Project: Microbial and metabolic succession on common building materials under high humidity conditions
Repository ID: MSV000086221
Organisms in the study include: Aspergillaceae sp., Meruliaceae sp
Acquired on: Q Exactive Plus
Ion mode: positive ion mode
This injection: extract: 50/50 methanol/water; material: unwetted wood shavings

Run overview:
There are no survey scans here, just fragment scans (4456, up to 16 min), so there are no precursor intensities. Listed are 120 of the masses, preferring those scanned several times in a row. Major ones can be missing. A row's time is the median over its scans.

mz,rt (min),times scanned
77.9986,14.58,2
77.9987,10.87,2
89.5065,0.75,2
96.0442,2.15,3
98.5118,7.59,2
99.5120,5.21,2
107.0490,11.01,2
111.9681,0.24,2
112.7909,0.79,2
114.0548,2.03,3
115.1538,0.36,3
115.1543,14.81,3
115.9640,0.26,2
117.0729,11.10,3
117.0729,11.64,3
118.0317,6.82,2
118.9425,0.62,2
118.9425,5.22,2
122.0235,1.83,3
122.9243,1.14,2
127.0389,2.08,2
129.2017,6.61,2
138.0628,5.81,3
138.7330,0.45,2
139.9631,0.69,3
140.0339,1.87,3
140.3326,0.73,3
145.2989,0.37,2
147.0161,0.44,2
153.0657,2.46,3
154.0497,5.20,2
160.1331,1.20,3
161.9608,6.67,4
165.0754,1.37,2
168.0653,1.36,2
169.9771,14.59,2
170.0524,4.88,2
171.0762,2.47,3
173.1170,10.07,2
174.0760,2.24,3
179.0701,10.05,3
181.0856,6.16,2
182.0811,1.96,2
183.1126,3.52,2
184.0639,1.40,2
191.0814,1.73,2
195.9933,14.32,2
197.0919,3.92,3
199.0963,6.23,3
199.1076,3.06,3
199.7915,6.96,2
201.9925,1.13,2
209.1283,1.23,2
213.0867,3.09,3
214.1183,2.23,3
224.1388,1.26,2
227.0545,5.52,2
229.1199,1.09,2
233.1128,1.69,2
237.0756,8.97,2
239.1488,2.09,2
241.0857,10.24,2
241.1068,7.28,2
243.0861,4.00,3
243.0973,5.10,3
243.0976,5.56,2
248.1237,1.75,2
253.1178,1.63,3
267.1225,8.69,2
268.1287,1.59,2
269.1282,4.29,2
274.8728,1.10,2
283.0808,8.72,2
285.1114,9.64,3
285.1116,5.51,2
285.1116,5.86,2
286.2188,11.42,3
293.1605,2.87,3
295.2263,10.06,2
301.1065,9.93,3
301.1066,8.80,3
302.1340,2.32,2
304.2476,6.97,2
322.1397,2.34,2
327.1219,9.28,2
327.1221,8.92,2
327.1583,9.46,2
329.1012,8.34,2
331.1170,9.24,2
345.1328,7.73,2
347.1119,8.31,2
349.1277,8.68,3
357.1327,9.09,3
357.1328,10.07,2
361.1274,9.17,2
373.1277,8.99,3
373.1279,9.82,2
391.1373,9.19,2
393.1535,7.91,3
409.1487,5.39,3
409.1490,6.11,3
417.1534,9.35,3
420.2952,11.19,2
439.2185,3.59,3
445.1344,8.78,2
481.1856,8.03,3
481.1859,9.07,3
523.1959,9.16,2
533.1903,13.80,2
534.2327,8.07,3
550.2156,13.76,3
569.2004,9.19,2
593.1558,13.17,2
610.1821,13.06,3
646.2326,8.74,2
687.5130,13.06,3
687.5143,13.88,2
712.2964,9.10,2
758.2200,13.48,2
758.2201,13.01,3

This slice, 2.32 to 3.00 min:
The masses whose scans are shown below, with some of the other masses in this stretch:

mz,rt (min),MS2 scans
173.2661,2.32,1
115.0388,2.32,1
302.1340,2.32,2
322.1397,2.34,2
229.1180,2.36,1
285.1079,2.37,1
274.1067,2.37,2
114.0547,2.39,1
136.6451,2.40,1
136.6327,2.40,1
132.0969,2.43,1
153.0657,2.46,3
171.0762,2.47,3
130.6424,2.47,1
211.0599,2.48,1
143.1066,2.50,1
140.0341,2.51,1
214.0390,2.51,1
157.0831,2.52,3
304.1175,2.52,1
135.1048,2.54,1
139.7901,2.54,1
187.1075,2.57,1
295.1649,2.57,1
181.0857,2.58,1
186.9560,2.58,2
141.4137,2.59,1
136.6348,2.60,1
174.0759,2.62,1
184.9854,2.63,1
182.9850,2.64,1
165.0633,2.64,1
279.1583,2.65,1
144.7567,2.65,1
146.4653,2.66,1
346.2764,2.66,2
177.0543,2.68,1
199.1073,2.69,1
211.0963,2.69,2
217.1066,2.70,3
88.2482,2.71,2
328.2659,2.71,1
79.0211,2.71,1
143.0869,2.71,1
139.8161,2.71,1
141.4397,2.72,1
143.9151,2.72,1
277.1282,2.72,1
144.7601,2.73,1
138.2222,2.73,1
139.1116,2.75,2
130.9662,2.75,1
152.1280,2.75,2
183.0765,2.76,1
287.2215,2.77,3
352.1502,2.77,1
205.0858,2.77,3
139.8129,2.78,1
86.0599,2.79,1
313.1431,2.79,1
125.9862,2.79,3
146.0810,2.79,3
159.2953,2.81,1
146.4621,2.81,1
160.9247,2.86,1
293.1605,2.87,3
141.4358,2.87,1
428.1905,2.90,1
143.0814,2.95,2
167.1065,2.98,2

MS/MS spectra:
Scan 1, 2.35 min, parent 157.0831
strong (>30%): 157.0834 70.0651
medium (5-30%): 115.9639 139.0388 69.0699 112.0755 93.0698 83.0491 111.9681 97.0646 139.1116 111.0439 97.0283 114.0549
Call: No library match. No formula scored well. Fragments with one fitting formula: 114.0549 C5H8NO2+.

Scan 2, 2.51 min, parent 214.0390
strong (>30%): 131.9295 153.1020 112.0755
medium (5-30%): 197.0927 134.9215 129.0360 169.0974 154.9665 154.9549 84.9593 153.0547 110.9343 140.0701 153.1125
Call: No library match. No formula scored well. Precursor loses C3H9N to 154.9665. Fragments with one fitting formula: 153.0547 C8H9O3+.

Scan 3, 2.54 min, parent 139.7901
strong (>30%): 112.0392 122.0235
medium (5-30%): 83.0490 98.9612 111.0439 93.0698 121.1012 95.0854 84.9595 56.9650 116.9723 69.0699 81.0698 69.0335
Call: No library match. No formula scored well.

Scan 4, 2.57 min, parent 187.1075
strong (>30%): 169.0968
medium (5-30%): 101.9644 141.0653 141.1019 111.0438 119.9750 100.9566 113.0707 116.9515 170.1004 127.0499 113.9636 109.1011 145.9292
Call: C8H15N2O3+; most likely C8H14N2O3 as [M+H]+. No structure assigned.
Peak formulas, by exact mass: 169.0968 C8H13N2O2+ loss of H2O; 141.1019 C7H13N2O+ loss of CH2O2; 141.0653 C6H9N2O2+ loss of C2H6O; 127.0499 C5H7N2O2+ loss of C3H8O; 113.0707 C5H9N2O+ loss of C3H6O2; 111.0438 C6H7O2+ loss of C2H8N2O

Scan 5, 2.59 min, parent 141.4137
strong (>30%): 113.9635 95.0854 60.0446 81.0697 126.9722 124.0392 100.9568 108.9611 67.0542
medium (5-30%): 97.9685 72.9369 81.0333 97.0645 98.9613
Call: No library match. No formula scored well.

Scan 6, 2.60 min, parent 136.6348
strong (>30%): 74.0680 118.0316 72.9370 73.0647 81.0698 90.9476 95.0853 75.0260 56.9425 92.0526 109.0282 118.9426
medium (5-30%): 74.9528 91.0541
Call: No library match. No formula scored well.

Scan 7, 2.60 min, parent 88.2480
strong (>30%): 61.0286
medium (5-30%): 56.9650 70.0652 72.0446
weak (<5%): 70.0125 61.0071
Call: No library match. No formula scored well.

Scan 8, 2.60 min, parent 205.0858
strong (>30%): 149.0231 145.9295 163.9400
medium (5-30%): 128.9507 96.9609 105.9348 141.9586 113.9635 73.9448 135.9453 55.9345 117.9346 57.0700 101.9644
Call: Ion formula probably C12H13O3+. Some main peaks are unassigned, so the spectrum may be mixed.

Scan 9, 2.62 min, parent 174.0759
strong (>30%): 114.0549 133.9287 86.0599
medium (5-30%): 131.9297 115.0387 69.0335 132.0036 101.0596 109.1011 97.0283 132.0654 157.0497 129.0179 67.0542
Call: Composition C7H12NO4+; not identified further. A better scan would help confirm this.
Peak formulas, by exact mass: 157.0497 C7H9O4+ loss of NH3; 129.0179 C5H5O4+ loss of C2H7N; 115.0387 C5H7O3+ loss of C2H5NO; 101.0596 C5H9O2+ loss of C2H3NO2; 97.0283 C5H5O2+ loss of C2H7NO2; 69.0335 C4H5O+; 67.0542 C5H7+

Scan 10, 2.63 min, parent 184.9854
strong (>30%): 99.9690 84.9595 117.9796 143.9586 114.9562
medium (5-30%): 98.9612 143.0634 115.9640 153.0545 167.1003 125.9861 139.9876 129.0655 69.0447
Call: Likely inorganic or metal-containing ion.

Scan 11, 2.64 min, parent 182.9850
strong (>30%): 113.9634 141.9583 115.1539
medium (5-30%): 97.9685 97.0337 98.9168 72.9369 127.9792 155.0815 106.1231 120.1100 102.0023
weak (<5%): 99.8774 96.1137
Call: Likely inorganic or metal-containing ion. A better scan would help confirm this.

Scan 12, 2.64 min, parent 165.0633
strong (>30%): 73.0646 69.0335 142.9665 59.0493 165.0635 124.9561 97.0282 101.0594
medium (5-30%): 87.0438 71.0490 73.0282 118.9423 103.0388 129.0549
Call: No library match. No formula scored well. Fragments with one fitting formula: 103.0388 C4H7O3+, 87.0438 C4H7O2+, 73.0282 C3H5O2+, 59.0493 C3H7O+.

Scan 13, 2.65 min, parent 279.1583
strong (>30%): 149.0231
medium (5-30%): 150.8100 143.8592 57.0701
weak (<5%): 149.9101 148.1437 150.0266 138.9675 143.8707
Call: C16H23O4+; most likely C16H22O4 as [M+H]+. No structure assigned. Likely class: Benzene and substituted derivatives.
Peak formulas, by exact mass: 149.0231 C8H5O3+; 57.0701 C4H9+
Candidates for C16H22O4 [M+H]+, with the chance of each: 0.44 Dibutyl phthalate, CCCCOC(=O)c1ccccc1C(=O)OCCCC; 0.10 Diisobutyl phthalate, CC(C)COC(=O)c1ccccc1C(=O)OCC(C)C; 0.04 Octyl hydrogen phthalate, CCCCCCCCOC(=O)c1ccccc1C(=O)O; 0.42 not listed

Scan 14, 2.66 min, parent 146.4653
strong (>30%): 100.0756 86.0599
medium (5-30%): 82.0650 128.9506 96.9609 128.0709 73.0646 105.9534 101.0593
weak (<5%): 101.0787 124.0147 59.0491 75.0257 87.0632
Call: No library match. No formula scored well.

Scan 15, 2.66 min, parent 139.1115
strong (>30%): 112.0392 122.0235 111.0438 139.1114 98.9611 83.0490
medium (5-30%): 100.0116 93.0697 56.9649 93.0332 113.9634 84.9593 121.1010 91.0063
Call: Composition C9H15O+; not identified further. Some main peaks are unassigned, so the spectrum may be mixed.

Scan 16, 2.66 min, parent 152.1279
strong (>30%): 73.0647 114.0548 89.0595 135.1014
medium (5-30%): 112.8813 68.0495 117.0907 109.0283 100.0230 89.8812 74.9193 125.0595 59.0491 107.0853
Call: Composition C6H18NO3+; not identified further. A better scan would help confirm this.
Peak formulas, by exact mass: 135.1014 C6H15O3+ loss of NH3; 117.0907 C6H13O2+ loss of H2O + NH3; 89.0595 C4H9O2+; 73.0647 C4H9O+; 59.0491 C3H7O+

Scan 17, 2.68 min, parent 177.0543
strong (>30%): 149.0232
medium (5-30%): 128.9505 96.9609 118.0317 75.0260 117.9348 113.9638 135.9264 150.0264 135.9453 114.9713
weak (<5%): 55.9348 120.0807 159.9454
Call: [M+H-H2O]+ of C10H10O4; best candidate, uncertain: Monoethyl phthalate, CCOC(=O)c1ccccc1C(=O)O.
Peak formulas, by exact mass: 149.0232 C8H5O3+ loss of C2H4
Candidates for C10H10O4 [M+H-H2O]+, with the chance of each: 0.52 Monoethyl phthalate, CCOC(=O)c1ccccc1C(=O)O; 0.48 not listed

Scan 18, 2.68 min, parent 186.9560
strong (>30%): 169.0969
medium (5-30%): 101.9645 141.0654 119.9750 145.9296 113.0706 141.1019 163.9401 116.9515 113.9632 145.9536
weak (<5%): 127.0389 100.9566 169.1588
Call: Likely inorganic or metal-containing ion. A better scan would help confirm this.

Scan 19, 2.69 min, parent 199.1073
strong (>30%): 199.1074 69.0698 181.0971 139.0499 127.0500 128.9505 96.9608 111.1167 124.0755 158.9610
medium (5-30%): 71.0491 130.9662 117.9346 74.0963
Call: C9H15N2O3+; most likely C9H14N2O3 as [M+H]+. No structure assigned.
Peak formulas, by exact mass: 199.1074 C9H15N2O3+ (precursor); 181.0971 C9H13N2O2+ loss of H2O; 139.0499 C6H7N2O2+ loss of C3H8O; 127.0500 C5H7N2O2+ loss of C4H8O; 124.0755 C7H10NO+ loss of C2H5NO2; 111.1167 C8H15+ loss of CN2O3; 74.0963 C4H12N+; 71.0491 C4H7O+; 69.0698 C5H9+

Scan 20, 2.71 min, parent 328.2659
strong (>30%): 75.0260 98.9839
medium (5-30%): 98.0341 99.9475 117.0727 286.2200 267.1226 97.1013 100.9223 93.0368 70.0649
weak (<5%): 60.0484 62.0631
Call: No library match. No formula scored well. Precursor loses C3H6 to 286.2200. Fragments with one fitting formula: 98.0341 C3H4N3O+, 97.1013 C7H13+, 70.0649 C4H8N+.

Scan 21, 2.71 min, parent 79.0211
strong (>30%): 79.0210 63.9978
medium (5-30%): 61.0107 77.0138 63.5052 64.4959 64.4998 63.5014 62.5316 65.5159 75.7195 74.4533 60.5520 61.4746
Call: [M+H]+ of C2H6OS; a weak lead is Dimethyl sulfoxide, C[S+](C)[O-] or something close to it.

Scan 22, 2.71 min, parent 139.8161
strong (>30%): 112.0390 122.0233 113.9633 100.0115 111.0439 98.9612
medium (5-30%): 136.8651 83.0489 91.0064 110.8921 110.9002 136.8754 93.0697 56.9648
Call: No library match. No formula scored well.

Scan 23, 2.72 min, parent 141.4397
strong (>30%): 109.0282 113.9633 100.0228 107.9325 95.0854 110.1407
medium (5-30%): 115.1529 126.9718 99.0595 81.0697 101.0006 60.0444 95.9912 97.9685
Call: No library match. No formula scored well.

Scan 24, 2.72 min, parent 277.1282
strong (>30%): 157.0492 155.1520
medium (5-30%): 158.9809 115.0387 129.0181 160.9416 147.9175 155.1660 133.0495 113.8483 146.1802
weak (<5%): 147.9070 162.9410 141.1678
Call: [M+H]+ of C12H20O7; best candidate, uncertain: Triethyl citrate, CCOC(=O)CC(O)(CC(=O)OCC)C(=O)OCC. Likely class: Carboxylic acids and derivatives. A better scan would help confirm this.
Peak formulas, by exact mass: 157.0492 C7H9O4+; 133.0495 C5H9O4+; 129.0181 C5H5O4+; 115.0387 C5H7O3+
Candidates for C12H20O7 [M+H]+, with the chance of each: 0.69 Triethyl citrate, CCOC(=O)CC(O)(CC(=O)OCC)C(=O)OCC; 0.03 triethyl 1-hydroxypropane-1,2,3-tricarboxylate, CCOC(=O)CC(C(=O)OCC)C(O)C(=O)OCC; 0.03 2,5-diethoxy-3-ethoxycarbonyl-5-oxopentanoic acid, CCOC(=O)CC(C(=O)OCC)C(OCC)C(=O)O; 0.25 not listed

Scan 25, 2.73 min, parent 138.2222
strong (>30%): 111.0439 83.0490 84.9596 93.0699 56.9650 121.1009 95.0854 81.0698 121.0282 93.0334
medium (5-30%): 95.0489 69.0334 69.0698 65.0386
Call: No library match. No formula scored well.

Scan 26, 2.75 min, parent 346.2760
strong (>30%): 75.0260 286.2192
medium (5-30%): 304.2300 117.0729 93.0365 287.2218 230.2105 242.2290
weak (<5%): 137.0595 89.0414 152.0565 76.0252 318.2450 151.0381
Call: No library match. Candidate ion formulas, none certain: C19H40NO2S+ 0.16. Precursor loses C3H6 to 304.2300.

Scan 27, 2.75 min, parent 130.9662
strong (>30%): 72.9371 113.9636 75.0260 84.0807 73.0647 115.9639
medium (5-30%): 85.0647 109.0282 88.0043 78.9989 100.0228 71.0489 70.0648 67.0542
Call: Likely iron adduct ion: FeC2H5NO2+.

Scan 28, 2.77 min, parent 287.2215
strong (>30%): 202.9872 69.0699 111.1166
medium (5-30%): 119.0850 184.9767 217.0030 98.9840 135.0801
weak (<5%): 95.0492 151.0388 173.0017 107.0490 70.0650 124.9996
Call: Ion formula probably C16H31O4+. Some main peaks are unassigned, so the spectrum may be mixed.

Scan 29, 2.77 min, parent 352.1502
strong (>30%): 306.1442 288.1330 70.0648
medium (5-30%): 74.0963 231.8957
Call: Ion formula probably C16H22N3O6+.
Peak formulas, by exact mass: 306.1442 C15H20N3O4+ loss of CH2O2; 288.1330 C15H18N3O3+ loss of CH2O2 + H2O; 74.0963 C4H12N+; 70.0648 C4H8N+

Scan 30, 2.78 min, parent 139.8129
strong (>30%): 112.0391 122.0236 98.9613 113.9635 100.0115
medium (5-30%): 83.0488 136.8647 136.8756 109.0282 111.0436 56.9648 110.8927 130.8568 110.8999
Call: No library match. No formula scored well.

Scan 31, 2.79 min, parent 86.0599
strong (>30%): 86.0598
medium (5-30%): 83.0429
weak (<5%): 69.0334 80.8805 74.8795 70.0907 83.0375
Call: Composition C4H8NO+; not identified further.

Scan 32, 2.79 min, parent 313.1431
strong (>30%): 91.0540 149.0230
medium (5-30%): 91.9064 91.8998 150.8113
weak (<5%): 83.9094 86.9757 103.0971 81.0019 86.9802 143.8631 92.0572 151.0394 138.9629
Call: [M+H]+ of C19H20O4; probably Benzyl butyl phthalate, CCCCOC(=O)c1ccccc1C(=O)OCc1ccccc1 or a near isomer. Likely class: Benzene and substituted derivatives.
Peak formulas, by exact mass: 149.0230 C8H5O3+; 91.0540 C7H7+
Candidates for C19H20O4 [M+H]+, with the chance of each: 0.27 Benzyl butyl phthalate, CCCCOC(=O)c1ccccc1C(=O)OCc1ccccc1; 0.03 1-O-benzyl 2-O-(2-methylpropyl) benzene-1,2-dicarboxylate, CC(C)COC(=O)c1ccccc1C(=O)OCc1ccccc1; 0.70 not listed

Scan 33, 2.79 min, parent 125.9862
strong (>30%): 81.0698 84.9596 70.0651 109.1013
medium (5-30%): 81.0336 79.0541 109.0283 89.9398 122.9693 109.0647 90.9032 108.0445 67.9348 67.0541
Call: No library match. No formula scored well.

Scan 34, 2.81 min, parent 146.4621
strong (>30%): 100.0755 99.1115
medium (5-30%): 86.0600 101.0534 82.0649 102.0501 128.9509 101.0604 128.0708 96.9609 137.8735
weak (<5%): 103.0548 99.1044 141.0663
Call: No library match. No formula scored well.

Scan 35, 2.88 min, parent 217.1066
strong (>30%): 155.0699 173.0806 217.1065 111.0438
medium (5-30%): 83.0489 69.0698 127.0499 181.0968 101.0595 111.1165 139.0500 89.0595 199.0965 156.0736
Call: [M+H]+ of C10H16O5; best candidate, uncertain: Lactone G (AA-DEG), O=C1CCCCC(=O)OCCOCCO1.
Peak formulas, by exact mass: 217.1065 C10H17O5+ (precursor); 199.0965 C10H15O4+ loss of H2O; 173.0806 C8H13O4+ loss of C2H4O; 155.0699 C8H11O3+ loss of C2H6O2; 111.1165 C8H15+; 111.0438 C6H7O2+; 101.0595 C5H9O2+; 89.0595 C4H9O2+; 83.0489 C5H7O+; 69.0698 C5H9+
Candidates for C10H16O5 [M+H]+, with the chance of each: 0.60 Lactone G (AA-DEG), O=C1CCCCC(=O)OCCOCCO1; 0.40 not listed

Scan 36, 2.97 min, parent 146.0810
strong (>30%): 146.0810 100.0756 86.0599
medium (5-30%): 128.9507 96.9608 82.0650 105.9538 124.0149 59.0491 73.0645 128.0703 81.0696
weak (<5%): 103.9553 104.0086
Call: C6H12NO3+; most likely C6H11NO3 as [M+H]+. No structure assigned. Likely class: Carboxylic acids and derivatives.
Peak formulas, by exact mass: 146.0810 C6H12NO3+ (precursor); 128.0703 C6H10NO2+ loss of H2O; 100.0756 C5H10NO+ loss of CH2O2; 86.0599 C4H8NO+ loss of C2H4O2; 82.0650 C5H8N+ loss of CH2O2 + H2O; 73.0645 C4H9O+ loss of C2H3NO2; 59.0491 C3H7O+ loss of C3H5NO2

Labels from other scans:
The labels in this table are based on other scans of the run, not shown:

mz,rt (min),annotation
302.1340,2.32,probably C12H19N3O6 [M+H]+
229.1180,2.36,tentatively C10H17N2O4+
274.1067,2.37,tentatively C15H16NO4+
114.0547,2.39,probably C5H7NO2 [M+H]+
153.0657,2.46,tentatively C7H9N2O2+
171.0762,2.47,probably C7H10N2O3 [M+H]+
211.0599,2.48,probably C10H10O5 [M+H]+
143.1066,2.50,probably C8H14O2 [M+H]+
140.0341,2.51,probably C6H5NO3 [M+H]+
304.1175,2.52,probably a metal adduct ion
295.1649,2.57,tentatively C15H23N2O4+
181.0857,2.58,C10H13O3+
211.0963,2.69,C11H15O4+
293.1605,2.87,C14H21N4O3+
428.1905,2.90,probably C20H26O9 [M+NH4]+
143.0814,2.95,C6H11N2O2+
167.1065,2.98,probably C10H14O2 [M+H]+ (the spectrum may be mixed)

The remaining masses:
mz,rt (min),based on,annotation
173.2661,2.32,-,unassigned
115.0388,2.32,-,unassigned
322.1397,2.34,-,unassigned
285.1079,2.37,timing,probably [M+H-NH3]+ of the molecule that gives 302.1340 (C12H19N3O6)
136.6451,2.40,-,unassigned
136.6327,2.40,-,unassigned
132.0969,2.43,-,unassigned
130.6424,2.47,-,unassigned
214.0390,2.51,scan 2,unassigned
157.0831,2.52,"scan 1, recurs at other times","unassigned (perhaps background, or a peak's tail)"
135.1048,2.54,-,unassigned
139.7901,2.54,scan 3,unassigned
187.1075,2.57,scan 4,probably C8H14N2O3 [M+H]+
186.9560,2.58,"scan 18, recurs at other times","probably an inorganic or metal-containing ion (perhaps background, or a peak's tail)"
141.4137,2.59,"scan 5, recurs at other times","unassigned (perhaps background, or a peak's tail)"
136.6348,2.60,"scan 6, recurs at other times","unassigned (perhaps background, or a peak's tail)"
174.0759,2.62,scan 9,probably C7H12NO4+
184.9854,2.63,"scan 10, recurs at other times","probably an inorganic or metal-containing ion (perhaps background, or a peak's tail)"
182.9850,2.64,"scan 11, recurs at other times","probably an inorganic or metal-containing ion (perhaps background, or a peak's tail)"
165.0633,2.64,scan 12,unassigned
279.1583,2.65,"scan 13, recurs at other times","probably C16H22O4 [M+H]+ (perhaps background, or a peak's tail)"
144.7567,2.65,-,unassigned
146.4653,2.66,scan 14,unassigned
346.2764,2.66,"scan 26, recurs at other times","unassigned (perhaps background, or a peak's tail)"
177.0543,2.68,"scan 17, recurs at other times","tentatively Monoethyl phthalate, C10H10O4 [M+H-H2O]+, usually a lab contaminant (perhaps background, or a peak's tail)"
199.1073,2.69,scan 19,probably C9H14N2O3 [M+H]+
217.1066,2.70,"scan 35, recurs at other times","tentatively Lactone G (AA-DEG), C10H16O5 [M+H]+, usually a lab contaminant (perhaps background, or a peak's tail)"
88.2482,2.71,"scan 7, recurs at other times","unassigned (perhaps background, or a peak's tail)"
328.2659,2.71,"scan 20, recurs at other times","unassigned (perhaps background, or a peak's tail)"
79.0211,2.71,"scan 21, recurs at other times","tentatively Dimethyl sulfoxide or an isomer, C2H6OS [M+H]+, usually a lab contaminant (perhaps background, or a peak's tail)"
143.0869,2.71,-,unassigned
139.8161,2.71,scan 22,unassigned
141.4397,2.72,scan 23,unassigned
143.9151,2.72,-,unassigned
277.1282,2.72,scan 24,"tentatively Triethyl citrate, C12H20O7 [M+H]+, usually a lab contaminant"
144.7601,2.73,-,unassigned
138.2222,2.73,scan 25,unassigned
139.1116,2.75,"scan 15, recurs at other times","probably C9H15O+ (the spectrum may be mixed) (perhaps background, or a peak's tail)"
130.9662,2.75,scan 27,probably an iron adduct ion
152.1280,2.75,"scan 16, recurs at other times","probably C6H18NO3+ (perhaps background, or a peak's tail)"
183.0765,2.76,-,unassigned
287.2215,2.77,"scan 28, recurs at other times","tentatively C16H31O4+ (the spectrum may be mixed) (perhaps background, or a peak's tail)"
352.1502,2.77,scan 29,tentatively C16H22N3O6+
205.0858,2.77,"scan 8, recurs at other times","tentatively C12H13O3+ (the spectrum may be mixed) (perhaps background, or a peak's tail)"
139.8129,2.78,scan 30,unassigned
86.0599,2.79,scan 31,probably C4H8NO+
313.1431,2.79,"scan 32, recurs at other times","likely Benzyl butyl phthalate or an isomer, C19H20O4 [M+H]+, usually a lab contaminant (perhaps background, or a peak's tail)"
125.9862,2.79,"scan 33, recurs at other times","unassigned (perhaps background, or a peak's tail)"
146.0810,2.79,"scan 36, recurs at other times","probably C6H11NO3 [M+H]+ (perhaps background, or a peak's tail)"
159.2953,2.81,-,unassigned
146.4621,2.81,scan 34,unassigned
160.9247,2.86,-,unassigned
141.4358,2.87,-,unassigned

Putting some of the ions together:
- At 2.32 min, 2 masses probably come from one molecule, C12H19N3O6: 302.1340 [M+H]+ and 285.1079 [M+H-NH3]+.